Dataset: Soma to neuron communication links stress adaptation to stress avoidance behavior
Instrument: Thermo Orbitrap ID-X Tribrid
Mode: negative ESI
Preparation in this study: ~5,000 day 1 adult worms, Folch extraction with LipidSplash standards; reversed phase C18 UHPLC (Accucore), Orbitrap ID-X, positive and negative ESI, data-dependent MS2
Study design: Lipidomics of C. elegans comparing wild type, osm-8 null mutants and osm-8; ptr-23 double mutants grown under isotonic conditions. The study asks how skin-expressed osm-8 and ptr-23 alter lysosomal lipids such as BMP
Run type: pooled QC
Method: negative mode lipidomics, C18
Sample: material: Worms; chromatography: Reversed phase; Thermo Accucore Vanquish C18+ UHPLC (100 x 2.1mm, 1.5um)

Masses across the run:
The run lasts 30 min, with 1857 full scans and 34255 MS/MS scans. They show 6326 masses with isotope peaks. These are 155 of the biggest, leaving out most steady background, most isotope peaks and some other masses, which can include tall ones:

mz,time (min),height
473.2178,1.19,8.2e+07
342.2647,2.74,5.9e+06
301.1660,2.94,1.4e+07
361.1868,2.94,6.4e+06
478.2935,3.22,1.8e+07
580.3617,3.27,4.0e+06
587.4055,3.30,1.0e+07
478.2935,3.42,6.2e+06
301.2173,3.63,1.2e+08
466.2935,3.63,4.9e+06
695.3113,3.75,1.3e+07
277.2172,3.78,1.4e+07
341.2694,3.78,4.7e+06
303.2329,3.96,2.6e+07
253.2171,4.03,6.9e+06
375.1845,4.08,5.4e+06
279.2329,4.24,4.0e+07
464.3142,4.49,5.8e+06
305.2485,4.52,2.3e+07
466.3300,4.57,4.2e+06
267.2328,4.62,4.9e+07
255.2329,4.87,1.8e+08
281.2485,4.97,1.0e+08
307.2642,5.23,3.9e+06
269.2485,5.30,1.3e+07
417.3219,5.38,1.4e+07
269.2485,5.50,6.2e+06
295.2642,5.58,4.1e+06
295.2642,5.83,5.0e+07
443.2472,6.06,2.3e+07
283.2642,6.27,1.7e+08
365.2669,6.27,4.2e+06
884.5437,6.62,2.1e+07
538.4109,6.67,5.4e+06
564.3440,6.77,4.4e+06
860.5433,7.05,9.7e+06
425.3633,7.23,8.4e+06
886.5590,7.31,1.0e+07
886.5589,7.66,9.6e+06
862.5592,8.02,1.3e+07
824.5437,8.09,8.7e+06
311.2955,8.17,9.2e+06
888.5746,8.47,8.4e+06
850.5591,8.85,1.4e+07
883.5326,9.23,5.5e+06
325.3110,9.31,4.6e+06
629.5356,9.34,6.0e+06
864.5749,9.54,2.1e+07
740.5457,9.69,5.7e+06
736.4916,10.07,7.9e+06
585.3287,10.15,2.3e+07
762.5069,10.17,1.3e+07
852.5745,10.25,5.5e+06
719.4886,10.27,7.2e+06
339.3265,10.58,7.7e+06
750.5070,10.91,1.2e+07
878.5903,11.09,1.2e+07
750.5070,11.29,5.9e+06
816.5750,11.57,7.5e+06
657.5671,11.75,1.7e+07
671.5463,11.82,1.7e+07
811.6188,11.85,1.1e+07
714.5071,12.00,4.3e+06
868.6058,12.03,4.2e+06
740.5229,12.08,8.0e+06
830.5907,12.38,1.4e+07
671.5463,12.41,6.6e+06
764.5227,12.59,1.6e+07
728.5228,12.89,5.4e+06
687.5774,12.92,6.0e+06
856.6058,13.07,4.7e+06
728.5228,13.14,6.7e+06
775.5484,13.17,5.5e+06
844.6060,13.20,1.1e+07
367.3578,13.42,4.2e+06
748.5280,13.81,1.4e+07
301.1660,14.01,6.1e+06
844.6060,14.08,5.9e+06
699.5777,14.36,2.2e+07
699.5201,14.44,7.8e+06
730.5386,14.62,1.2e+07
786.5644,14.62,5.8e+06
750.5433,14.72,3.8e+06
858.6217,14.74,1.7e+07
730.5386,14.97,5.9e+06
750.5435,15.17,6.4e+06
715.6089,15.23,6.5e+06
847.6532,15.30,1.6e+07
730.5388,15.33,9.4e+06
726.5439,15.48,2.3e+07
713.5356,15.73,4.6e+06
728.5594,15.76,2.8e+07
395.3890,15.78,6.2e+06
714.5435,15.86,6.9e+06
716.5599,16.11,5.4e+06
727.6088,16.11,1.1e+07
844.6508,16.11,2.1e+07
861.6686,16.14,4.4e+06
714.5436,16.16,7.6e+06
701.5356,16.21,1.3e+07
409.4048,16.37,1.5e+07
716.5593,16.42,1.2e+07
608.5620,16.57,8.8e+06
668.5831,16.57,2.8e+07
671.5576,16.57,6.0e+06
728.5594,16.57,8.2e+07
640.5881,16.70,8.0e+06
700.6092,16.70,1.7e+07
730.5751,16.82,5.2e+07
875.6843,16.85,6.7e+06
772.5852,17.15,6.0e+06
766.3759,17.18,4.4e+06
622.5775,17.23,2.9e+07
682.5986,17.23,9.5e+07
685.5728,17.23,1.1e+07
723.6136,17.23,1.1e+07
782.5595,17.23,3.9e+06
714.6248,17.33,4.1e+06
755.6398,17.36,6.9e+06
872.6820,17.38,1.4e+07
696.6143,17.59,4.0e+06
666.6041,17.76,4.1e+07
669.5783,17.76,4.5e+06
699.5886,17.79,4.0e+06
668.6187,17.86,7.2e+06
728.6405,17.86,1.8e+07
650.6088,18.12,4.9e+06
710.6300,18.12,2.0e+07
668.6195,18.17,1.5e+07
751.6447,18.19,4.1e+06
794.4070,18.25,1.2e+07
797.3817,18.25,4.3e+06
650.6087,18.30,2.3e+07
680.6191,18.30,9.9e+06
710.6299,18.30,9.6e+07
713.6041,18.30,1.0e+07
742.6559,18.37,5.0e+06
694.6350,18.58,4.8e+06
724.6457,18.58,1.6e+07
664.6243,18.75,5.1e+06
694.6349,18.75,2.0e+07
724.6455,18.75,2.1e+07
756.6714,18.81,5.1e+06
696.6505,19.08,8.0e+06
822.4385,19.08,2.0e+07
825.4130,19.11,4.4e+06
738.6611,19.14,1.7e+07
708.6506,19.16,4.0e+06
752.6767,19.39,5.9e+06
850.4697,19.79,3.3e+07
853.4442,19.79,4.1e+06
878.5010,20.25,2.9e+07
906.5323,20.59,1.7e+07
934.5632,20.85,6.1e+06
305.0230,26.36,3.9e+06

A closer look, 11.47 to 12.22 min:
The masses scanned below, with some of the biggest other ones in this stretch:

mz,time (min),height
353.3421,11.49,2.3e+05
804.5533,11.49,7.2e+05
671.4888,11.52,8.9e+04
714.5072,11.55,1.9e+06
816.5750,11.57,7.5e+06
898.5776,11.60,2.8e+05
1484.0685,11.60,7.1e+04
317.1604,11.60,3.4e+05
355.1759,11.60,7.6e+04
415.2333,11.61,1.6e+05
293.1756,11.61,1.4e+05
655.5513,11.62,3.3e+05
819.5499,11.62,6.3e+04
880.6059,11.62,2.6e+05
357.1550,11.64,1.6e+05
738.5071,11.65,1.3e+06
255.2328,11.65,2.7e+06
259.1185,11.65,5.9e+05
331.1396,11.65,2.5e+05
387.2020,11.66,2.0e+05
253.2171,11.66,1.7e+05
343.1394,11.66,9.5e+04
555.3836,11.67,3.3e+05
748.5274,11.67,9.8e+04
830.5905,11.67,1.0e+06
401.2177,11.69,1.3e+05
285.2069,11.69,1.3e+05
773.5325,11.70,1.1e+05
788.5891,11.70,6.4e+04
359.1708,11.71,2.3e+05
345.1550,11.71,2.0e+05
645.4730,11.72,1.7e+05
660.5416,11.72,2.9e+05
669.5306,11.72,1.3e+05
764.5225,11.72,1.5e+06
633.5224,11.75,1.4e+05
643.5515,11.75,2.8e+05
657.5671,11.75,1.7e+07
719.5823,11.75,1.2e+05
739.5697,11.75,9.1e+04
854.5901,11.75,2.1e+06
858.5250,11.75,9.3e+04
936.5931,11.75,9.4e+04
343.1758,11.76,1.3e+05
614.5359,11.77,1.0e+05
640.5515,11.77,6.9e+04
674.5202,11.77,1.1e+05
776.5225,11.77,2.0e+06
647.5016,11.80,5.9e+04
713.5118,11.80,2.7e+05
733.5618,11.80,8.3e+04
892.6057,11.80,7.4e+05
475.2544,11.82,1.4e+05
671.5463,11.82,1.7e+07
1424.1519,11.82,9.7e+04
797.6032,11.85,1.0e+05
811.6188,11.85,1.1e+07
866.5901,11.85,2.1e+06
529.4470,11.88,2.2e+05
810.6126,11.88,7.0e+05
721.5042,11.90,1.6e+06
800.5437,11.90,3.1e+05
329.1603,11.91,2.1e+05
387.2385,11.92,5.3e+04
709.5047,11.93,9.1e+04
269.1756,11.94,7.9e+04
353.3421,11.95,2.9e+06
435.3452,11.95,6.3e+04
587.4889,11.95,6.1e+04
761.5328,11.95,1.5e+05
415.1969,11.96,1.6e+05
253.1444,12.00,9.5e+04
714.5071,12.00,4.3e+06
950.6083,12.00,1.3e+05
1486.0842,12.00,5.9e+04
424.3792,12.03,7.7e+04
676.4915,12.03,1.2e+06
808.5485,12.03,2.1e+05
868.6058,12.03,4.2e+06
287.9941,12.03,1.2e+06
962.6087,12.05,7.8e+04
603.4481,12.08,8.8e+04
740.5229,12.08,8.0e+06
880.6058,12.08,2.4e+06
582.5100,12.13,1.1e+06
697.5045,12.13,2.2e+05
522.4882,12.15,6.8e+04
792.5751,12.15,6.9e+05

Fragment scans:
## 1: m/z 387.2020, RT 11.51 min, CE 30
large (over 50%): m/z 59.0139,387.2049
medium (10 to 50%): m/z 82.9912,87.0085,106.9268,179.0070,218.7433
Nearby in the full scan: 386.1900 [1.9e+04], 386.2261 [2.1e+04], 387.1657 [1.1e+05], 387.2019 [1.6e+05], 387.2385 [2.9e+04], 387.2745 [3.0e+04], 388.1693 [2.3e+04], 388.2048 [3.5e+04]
Ranked ion formulas (unconfirmed): C19H31O8-, score 0.68. Assuming C19H31O8-: fragments: 87.0085 C3H3O3-, 59.0139 C2H3O2-. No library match. The spectrum may be mixed.

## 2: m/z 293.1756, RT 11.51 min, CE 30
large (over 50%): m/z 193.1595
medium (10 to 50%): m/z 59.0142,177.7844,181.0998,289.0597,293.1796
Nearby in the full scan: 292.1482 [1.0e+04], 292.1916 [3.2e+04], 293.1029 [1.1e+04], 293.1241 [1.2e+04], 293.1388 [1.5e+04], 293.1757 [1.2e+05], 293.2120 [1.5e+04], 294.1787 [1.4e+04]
Best ion formula, uncertain: C17H25O4-. Estimated probability 0.86.
Peaks: m/z 59.0142 C2H3O2- | m/z 193.1595 C13H21O-

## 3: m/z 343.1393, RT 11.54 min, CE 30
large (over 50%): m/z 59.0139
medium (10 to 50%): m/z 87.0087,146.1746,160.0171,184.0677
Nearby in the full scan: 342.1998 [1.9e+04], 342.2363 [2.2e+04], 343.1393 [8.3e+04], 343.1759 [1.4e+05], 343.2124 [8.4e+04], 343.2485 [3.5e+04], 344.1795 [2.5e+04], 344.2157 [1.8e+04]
Best ion formula, uncertain: C16H23O8-. This scan alone may not settle the call. Estimated probability 0.89. The spectrum may be mixed.
Peaks: m/z 59.0139 C2H3O2- | m/z 87.0087 C3H3O3-

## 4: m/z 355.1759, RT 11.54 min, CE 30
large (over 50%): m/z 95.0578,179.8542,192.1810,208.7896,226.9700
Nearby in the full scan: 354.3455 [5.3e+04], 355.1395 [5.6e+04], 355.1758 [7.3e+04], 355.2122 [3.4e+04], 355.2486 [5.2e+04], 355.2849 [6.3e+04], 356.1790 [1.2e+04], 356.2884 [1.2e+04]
Best ion formula, uncertain: C18H27O7-. This scan alone may not settle the call. Some main peaks are unassigned, so the spectrum may be mixed. The spectrum may be mixed.

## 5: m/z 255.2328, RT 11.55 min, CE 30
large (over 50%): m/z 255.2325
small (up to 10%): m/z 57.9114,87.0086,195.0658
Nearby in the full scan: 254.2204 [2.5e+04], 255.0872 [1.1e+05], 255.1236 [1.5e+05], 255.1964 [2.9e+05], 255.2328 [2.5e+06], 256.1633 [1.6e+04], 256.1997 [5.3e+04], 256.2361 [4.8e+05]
Best ion formula, uncertain: C16H31O2-. This scan alone may not settle the call.

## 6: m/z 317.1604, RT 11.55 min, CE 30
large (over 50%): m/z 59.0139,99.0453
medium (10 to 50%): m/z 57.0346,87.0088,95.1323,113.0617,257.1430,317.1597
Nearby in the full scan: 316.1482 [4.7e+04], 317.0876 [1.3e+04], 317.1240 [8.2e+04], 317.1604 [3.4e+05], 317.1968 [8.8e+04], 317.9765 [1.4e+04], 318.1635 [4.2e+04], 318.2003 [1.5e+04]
The ion is C15H25O7-. Estimated probability 0.92.
Peaks: m/z 57.0346 C3H5O- | m/z 59.0139 C2H3O2- | m/z 87.0088 C3H3O3- | m/z 99.0453 C5H7O2- | m/z 113.0617 C6H9O2- | m/z 317.1597 C15H25O7- precursor

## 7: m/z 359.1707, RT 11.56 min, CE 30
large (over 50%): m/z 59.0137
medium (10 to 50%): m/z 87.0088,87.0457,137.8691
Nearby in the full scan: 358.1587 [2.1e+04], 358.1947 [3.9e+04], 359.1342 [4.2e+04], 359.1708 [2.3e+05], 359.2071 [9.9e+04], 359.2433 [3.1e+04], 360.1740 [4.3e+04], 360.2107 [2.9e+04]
The ion is C17H27O8-. Estimated probability 0.97.
Peaks: m/z 59.0137 C2H3O2- | m/z 87.0088 C3H3O3- | m/z 87.0457 C4H7O2-

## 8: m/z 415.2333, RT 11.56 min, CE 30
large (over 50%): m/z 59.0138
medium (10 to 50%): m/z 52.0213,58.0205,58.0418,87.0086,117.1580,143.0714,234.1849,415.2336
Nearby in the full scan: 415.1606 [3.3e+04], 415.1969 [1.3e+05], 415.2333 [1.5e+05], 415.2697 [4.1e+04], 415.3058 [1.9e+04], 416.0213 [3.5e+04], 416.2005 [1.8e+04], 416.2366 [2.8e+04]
The ion is C21H35O8-. Estimated probability 0.98.
Peaks: m/z 59.0138 C2H3O2- | m/z 87.0086 C3H3O3- | m/z 143.0714 C7H11O3- | m/z 415.2336 C21H35O8- precursor

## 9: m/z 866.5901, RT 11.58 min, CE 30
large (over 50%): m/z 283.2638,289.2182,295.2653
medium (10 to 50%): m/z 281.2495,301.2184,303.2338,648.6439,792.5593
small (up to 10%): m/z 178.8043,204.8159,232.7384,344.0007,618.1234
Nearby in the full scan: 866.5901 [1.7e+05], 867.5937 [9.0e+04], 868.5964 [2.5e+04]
phosphatidylcholine; PC 38:5; C46H82NO8P; [M+CH3COO]-. Sum composition; the individual chains are not resolved.
Peaks: m/z 281.2495 C18H33O2- | m/z 283.2638 C18H35O2- | m/z 289.2182 C19H29O2- | m/z 303.2338 C20H31O2- | m/z 648.6439 C46H82N-

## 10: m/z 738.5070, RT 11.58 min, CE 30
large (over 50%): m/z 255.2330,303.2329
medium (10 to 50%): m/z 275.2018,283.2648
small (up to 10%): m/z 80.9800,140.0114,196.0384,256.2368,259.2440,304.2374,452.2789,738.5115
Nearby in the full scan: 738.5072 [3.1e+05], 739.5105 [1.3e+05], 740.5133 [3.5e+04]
The fragments point to phosphatidylethanolamine: PE 16:0_20:4, C41H74NO8P, [M-H]-.
Peaks: m/z 140.0114 C2H7NO4P- | m/z 196.0384 C5H11NO5P- | m/z 255.2330 C16H31O2- | m/z 259.2440 C19H31- | m/z 275.2018 C18H27O2- | m/z 283.2648 C18H35O2- | m/z 303.2329 C20H31O2- | m/z 452.2789 C21H43NO7P- | m/z 738.5115 C41H73NO8P- precursor

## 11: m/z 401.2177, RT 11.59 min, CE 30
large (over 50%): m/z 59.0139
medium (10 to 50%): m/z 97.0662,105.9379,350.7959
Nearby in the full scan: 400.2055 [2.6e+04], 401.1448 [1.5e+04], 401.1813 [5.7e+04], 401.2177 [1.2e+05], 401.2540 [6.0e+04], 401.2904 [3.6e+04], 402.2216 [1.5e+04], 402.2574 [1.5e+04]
The ion is C20H33O8-. Estimated probability 0.97.
Peaks: m/z 59.0139 C2H3O2- | m/z 97.0662 C6H9O-

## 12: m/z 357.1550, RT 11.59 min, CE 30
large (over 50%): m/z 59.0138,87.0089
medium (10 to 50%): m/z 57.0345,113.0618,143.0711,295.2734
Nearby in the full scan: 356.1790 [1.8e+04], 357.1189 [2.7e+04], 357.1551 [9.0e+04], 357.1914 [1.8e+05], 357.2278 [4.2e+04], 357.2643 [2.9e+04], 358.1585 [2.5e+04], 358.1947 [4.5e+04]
The ion is C17H25O8-. Estimated probability 0.96.
Peaks: m/z 57.0345 C3H5O- | m/z 59.0138 C2H3O2- | m/z 87.0089 C3H3O3- | m/z 143.0711 C7H11O3-

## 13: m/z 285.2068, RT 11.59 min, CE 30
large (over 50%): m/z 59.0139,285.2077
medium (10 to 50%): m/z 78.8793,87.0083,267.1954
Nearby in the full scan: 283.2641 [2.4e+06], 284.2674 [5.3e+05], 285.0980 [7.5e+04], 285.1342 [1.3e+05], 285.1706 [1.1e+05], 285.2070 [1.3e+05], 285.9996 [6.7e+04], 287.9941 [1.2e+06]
The ion is C16H29O4-. Estimated probability 1.00.
Peaks: m/z 59.0139 C2H3O2- | m/z 87.0083 C3H3O3- | m/z 285.2077 C16H29O4- precursor

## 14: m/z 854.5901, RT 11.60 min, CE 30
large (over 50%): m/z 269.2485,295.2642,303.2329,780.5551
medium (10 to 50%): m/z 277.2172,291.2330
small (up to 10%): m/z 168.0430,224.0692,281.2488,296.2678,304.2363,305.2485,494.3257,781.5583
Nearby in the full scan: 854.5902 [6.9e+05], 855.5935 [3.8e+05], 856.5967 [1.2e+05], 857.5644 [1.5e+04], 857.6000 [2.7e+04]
Fragments are those of a phosphatidylcholine. Mass fits PC 37:4, C45H82NO8P, as [M+CH3COO]-. Only the total of carbons and double bonds is known.
Peaks: m/z 168.0430 C4H11NO4P- | m/z 224.0692 C7H15NO5P- | m/z 269.2485 C17H33O2- | m/z 277.2172 C18H29O2- | m/z 281.2488 C18H33O2- | m/z 291.2330 C19H31O2- | m/z 295.2642 C19H35O2- | m/z 303.2329 C20H31O2- | m/z 305.2485 C20H33O2- | m/z 494.3257 C24H49NO7P- | m/z 780.5551 C44H79NO8P- (C3H6O2 lost)

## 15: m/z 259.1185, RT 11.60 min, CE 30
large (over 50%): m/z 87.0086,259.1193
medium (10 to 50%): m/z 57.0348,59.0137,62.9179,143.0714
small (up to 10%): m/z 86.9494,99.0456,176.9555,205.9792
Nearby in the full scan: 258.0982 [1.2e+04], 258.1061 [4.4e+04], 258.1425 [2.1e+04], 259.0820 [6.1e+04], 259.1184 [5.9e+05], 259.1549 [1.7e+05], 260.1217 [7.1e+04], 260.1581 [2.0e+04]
The ion is C12H19O6-. Estimated probability 1.00.
Peaks: m/z 57.0348 C3H5O- | m/z 59.0137 C2H3O2- | m/z 87.0086 C3H3O3- | m/z 99.0456 C5H7O2- | m/z 143.0714 C7H11O3- | m/z 259.1193 C12H19O6- precursor

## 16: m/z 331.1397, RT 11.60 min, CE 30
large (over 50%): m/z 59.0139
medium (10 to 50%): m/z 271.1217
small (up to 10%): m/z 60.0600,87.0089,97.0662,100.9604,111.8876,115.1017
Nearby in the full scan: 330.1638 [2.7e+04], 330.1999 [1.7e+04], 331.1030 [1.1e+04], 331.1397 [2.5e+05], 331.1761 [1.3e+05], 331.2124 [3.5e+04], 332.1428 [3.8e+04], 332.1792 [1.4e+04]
The ion is C15H23O8-. Estimated probability 0.99.
Peaks: m/z 59.0139 C2H3O2- | m/z 87.0089 C3H3O3- | m/z 97.0662 C6H9O-

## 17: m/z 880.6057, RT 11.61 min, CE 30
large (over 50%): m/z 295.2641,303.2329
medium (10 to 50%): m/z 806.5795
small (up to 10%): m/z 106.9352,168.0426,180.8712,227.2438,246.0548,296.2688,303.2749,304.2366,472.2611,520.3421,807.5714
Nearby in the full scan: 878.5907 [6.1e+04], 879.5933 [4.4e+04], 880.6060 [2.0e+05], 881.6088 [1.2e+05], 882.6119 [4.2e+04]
Best ion formula, uncertain: C49H87NO10P-.
Peaks: m/z 168.0426 C4H11NO4P- | m/z 295.2641 C19H35O2- | m/z 303.2329 C20H31O2- | m/z 520.3421 C26H51NO7P-

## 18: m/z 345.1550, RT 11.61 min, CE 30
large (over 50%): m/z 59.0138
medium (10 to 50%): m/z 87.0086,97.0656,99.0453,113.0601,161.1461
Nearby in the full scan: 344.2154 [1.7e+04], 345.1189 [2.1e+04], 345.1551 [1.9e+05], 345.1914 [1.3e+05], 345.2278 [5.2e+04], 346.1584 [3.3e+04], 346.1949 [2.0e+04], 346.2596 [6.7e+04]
The ion is C16H25O8-. Estimated probability 0.97.
Peaks: m/z 59.0138 C2H3O2- | m/z 87.0086 C3H3O3- | m/z 97.0656 C6H9O- | m/z 99.0453 C5H7O2- | m/z 113.0601 C6H9O2-

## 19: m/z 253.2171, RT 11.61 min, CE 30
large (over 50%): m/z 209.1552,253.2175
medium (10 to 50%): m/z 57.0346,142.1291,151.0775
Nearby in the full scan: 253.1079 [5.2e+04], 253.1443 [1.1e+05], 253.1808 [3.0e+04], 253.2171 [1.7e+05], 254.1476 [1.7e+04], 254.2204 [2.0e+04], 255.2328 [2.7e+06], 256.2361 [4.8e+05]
The ion is C16H29O2-. May be an in-source fragment. Estimated probability 0.99.
Peaks: m/z 57.0346 C3H5O- | m/z 209.1552 C13H21O2- (C3H8 lost) | m/z 253.2175 C16H29O2- precursor

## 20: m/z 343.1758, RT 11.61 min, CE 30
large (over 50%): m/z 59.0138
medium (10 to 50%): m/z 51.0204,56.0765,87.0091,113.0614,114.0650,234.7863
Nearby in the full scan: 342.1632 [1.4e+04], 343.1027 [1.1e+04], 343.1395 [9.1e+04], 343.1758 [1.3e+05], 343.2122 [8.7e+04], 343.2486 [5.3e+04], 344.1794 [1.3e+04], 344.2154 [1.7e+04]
The ion is C17H27O7-. Estimated probability 0.98.
Peaks: m/z 59.0138 C2H3O2- | m/z 87.0091 C3H3O3- | m/z 113.0614 C6H9O2-

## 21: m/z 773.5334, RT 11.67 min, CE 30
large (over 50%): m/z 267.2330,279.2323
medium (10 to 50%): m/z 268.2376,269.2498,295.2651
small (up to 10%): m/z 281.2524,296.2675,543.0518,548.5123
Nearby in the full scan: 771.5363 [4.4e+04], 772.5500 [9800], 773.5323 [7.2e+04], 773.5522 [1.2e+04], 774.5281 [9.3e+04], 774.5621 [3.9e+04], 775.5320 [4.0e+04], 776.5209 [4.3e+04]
C42H78O10P-; most likely C42H79O10P as [M-H]-. No structure assigned. Estimated probability 0.91. Likely class: Glycerophospholipids.
Peaks: m/z 267.2330 C17H31O2- | m/z 279.2323 C18H31O2- | m/z 295.2651 C19H35O2-

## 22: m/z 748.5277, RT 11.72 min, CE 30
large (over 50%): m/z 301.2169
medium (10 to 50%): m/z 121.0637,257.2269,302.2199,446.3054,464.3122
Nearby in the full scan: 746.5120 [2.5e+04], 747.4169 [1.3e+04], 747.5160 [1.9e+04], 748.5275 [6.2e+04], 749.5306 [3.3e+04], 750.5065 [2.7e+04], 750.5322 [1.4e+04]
C43H75NO7P-; most likely C43H76NO7P as [M-H]-. No structure assigned. Estimated probability 0.99. Likely class: Glycerophospholipids.
Peaks: m/z 257.2269 C19H29- | m/z 301.2169 C20H29O2-

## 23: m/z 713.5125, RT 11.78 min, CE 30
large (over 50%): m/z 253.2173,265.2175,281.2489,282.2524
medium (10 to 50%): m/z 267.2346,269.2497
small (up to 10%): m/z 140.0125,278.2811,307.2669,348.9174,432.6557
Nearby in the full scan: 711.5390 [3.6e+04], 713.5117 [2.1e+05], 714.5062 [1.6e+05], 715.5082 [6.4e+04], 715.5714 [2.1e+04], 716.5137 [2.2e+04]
C40H74O8P-; most likely C40H75O8P as [M-H]-. No structure assigned. Estimated probability 0.98. Likely class: Glycerophospholipids.
Structure candidates for C40H75O8P [M-H]-, most likely first: CCCCC=CCC=CCCCCCCCC(=O)OC(COC(=O)CCCCCCCCCCCCCCCCCC)COP(=O)(O)OC (0.07) | CCCCCCC=CCC=CCCCCCCCC(=O)OC(COC(=O)CCCCCCCCCCCCCCCC)COP(=O)(O)OC (0.05) | none of these (0.88)
Peaks: m/z 253.2173 C16H29O2- | m/z 265.2175 C17H29O2- | m/z 281.2489 C18H33O2-

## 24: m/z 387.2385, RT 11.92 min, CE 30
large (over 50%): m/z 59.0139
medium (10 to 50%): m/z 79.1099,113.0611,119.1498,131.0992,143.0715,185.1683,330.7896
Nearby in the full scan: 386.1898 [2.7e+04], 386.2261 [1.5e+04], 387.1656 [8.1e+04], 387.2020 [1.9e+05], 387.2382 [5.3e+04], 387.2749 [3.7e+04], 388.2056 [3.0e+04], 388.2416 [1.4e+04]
The ion is C20H35O7-. Another ion of the same compound would help confirm this. Estimated probability 0.92.
Peaks: m/z 59.0139 C2H3O2- | m/z 113.0611 C6H9O2- | m/z 143.0715 C7H11O3-

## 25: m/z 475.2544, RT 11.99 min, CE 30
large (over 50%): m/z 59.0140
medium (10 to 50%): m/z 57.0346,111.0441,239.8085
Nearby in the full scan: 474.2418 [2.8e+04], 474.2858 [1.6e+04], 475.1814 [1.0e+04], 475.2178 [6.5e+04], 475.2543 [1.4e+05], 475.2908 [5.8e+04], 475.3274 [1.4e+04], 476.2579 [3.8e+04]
Best ion formula, uncertain: C23H39O10-. Estimated probability 0.64. The spectrum may be mixed.
Peaks: m/z 57.0346 C3H5O- | m/z 59.0140 C2H3O2-

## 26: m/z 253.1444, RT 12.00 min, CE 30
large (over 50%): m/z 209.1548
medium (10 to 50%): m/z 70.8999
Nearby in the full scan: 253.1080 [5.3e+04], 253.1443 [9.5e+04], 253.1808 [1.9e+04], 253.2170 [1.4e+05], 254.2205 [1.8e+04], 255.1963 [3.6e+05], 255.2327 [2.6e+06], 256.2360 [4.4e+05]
C14H21O4-; most likely C14H22O4 as [M-H]-. No structure assigned. Estimated probability 0.81. The spectrum may be mixed.
Structure candidates for C14H22O4 [M-H]-, most likely first: C=C1C(=O)OC(CCCCCCCC)C1C(=O)O (0.13) | none of these (0.87)
Peaks: m/z 209.1548 C13H21O2- (CO2 lost)

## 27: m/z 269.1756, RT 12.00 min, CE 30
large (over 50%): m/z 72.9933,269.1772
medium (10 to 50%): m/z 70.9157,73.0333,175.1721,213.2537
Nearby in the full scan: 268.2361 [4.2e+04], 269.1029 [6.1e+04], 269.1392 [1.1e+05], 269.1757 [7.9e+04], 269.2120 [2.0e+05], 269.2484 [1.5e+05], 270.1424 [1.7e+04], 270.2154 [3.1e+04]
Best ion formula, uncertain: C15H25O4-. The spectrum may be mixed.

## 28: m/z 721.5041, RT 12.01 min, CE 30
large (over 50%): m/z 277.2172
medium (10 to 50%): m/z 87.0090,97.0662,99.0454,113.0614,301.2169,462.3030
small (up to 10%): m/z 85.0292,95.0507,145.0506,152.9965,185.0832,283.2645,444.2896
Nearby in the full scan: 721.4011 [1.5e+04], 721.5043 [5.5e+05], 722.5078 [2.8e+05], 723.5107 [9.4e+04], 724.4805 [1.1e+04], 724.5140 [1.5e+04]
No confident formula. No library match.

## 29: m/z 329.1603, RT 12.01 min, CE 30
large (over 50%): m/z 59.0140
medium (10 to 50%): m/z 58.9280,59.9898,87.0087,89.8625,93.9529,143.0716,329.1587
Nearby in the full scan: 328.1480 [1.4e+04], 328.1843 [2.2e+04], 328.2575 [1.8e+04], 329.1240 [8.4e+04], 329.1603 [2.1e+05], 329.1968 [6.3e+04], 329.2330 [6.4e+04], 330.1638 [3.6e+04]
Best ion formula, uncertain: C16H25O7-. This scan alone may not settle the call. Estimated probability 0.89. The spectrum may be mixed.
Peaks: m/z 59.0140 C2H3O2- | m/z 87.0087 C3H3O3- | m/z 143.0716 C7H11O3- | m/z 329.1587 C16H25O7- precursor

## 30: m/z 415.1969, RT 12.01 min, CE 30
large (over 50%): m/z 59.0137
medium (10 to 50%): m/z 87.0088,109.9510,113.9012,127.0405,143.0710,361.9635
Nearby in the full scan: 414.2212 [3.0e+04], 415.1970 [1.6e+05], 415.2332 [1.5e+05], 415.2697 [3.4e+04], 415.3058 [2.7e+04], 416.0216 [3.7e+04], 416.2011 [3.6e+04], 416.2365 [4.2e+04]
Best ion formula, uncertain: C20H31O9-. Estimated probability 0.71. The spectrum may be mixed.
Peaks: m/z 59.0137 C2H3O2- | m/z 87.0088 C3H3O3- | m/z 127.0405 C6H7O3- | m/z 143.0710 C7H11O3-

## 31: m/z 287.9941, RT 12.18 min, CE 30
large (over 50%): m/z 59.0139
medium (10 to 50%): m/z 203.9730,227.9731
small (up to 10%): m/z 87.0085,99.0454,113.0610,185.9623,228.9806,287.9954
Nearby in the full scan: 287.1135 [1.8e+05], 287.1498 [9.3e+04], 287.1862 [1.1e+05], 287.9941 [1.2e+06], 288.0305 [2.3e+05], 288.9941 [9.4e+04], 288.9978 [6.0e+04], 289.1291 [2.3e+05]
Neutral losses: C2H4O2 to 227.9731. Ranked ion formulas (unconfirmed): C8H8N3O5P2-, score 0.61; C6H11NO8PS-, score 0.17. If right, neutral C8H9N3O5P2, [M-H]-. Assuming C8H8N3O5P2-: assigned product ions: 227.9731 C6H4N3O3P2-, 203.9730 C4H4N3O3P2-, 59.0139 C2H3O2-. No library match.

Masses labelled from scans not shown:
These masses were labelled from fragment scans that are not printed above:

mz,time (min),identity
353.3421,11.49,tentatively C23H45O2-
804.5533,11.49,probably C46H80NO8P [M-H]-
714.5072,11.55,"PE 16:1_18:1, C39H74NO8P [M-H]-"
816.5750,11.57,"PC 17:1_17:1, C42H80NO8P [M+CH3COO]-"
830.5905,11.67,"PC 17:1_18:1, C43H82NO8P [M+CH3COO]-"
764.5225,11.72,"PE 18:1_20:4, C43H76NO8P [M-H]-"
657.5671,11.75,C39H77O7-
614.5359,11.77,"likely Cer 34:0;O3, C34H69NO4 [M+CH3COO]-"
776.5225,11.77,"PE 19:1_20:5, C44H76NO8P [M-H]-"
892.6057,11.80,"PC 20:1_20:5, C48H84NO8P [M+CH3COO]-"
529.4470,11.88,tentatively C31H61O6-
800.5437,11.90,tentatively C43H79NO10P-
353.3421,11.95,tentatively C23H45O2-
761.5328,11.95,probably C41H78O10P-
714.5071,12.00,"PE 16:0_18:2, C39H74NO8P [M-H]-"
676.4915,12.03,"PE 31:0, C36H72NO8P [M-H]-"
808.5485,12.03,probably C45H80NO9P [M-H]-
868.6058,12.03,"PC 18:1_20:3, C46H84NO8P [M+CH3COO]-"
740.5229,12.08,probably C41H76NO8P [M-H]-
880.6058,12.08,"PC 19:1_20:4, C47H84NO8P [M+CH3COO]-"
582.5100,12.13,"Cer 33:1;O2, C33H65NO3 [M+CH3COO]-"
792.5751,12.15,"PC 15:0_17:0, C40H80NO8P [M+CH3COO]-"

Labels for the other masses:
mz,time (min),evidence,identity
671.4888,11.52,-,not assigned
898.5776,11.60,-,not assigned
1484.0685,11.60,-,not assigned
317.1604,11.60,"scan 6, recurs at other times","C15H25O7- (perhaps background, or a peak's tail)"
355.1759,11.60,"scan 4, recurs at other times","tentatively C18H27O7- (the spectrum may be mixed) (perhaps background, or a peak's tail)"
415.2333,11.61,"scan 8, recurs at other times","C21H35O8- (perhaps background, or a peak's tail)"
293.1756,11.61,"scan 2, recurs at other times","tentatively C17H25O4- (perhaps background, or a peak's tail)"
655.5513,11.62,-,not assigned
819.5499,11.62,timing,probably [M+NO3]- of the molecule that gives 816.5750 (PC 17:1_17:1)
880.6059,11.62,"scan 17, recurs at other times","tentatively C49H87NO10P- (perhaps background, or a peak's tail)"
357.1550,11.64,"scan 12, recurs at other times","C17H25O8- (perhaps background, or a peak's tail)"
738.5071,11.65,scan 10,"PE 16:0_20:4, C41H74NO8P [M-H]-"
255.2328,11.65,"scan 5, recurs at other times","tentatively C16H31O2- (perhaps background, or a peak's tail)"
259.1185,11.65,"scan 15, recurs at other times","C12H19O6- (perhaps background, or a peak's tail)"
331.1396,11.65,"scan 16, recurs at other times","C15H23O8- (perhaps background, or a peak's tail)"
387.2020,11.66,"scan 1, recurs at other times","not assigned (perhaps background, or a peak's tail)"
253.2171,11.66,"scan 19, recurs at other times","C16H29O2- (perhaps background, or a peak's tail)"
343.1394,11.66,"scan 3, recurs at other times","tentatively C16H23O8- (the spectrum may be mixed) (perhaps background, or a peak's tail)"
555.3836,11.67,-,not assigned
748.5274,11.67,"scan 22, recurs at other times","probably C43H76NO7P [M-H]- (perhaps background, or a peak's tail)"
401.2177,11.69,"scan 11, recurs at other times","C20H33O8- (perhaps background, or a peak's tail)"
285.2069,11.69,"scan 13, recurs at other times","C16H29O4- (perhaps background, or a peak's tail)"
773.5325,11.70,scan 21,probably C42H79O10P [M-H]-
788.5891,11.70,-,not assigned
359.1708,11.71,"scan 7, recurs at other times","C17H27O8- (perhaps background, or a peak's tail)"
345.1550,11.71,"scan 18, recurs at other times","C16H25O8- (perhaps background, or a peak's tail)"
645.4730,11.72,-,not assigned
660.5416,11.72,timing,probably [M+NO3]- of the molecule that gives 657.5671 (C37H74O5)
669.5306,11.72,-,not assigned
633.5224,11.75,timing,probably [M+Cl]- of the molecule that gives 657.5671 (C37H74O5)
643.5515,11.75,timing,probably [M+HCOO]- of the molecule that gives 657.5671 (C37H74O5)
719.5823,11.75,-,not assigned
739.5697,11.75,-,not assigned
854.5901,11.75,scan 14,"PC 37:4, C45H82NO8P [M+CH3COO]-"
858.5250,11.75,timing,probably [M-H+CH3COONa]- of the molecule that gives 776.5225 (PE 19:1_20:5)
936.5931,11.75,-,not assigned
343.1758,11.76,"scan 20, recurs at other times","C17H27O7- (perhaps background, or a peak's tail)"
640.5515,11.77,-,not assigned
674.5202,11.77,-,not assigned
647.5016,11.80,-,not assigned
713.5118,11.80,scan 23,probably C40H75O8P [M-H]-
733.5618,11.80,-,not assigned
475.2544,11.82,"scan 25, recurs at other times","tentatively C23H39O10- (the spectrum may be mixed) (perhaps background, or a peak's tail)"
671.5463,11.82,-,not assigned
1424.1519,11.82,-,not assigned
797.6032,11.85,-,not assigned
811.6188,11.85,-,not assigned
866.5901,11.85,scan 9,"PC 38:5, C46H82NO8P [M+CH3COO]-"
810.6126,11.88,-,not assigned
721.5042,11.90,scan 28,not assigned
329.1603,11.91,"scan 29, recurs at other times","tentatively C16H25O7- (the spectrum may be mixed) (perhaps background, or a peak's tail)"
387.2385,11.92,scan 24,probably C20H35O7-
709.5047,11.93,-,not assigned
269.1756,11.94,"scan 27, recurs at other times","tentatively C15H25O4- (the spectrum may be mixed) (perhaps background, or a peak's tail)"
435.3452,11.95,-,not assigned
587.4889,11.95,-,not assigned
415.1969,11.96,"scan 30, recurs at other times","tentatively C20H31O9- (the spectrum may be mixed) (perhaps background, or a peak's tail)"
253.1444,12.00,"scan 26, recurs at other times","probably C14H22O4 [M-H]- (the spectrum may be mixed) (perhaps background, or a peak's tail)"
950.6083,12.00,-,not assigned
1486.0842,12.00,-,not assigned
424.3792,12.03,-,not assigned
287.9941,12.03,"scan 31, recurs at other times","not assigned (perhaps background, or a peak's tail)"
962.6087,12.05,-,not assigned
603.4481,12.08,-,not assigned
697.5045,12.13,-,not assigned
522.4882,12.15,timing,probably [M-H]- of the molecule that gives 582.5100 (Cer 33:1;O2)

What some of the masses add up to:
- At 11.57 min, 2 masses probably come from one molecule, PC 17:1_17:1 (C42H80NO8P): 816.5750 [M+CH3COO]- and 819.5499 [M+NO3]-.
- At 11.75 min, 4 masses probably come from one molecule, C37H74O5: 657.5671 [M+CH3COO]-, 643.5515 [M+HCOO]-, 633.5224 [M+Cl]- and 660.5416 [M+NO3]-.
- At 11.77 min, 2 masses probably come from one molecule, PE 19:1_20:5 (C44H76NO8P): 776.5225 [M-H]- and 858.5250 [M-H+CH3COONa]-.
- At 12.13 min, 2 masses probably come from one molecule, Cer 33:1;O2 (C33H65NO3): 582.5100 [M+CH3COO]- and 522.4882 [M-H]-.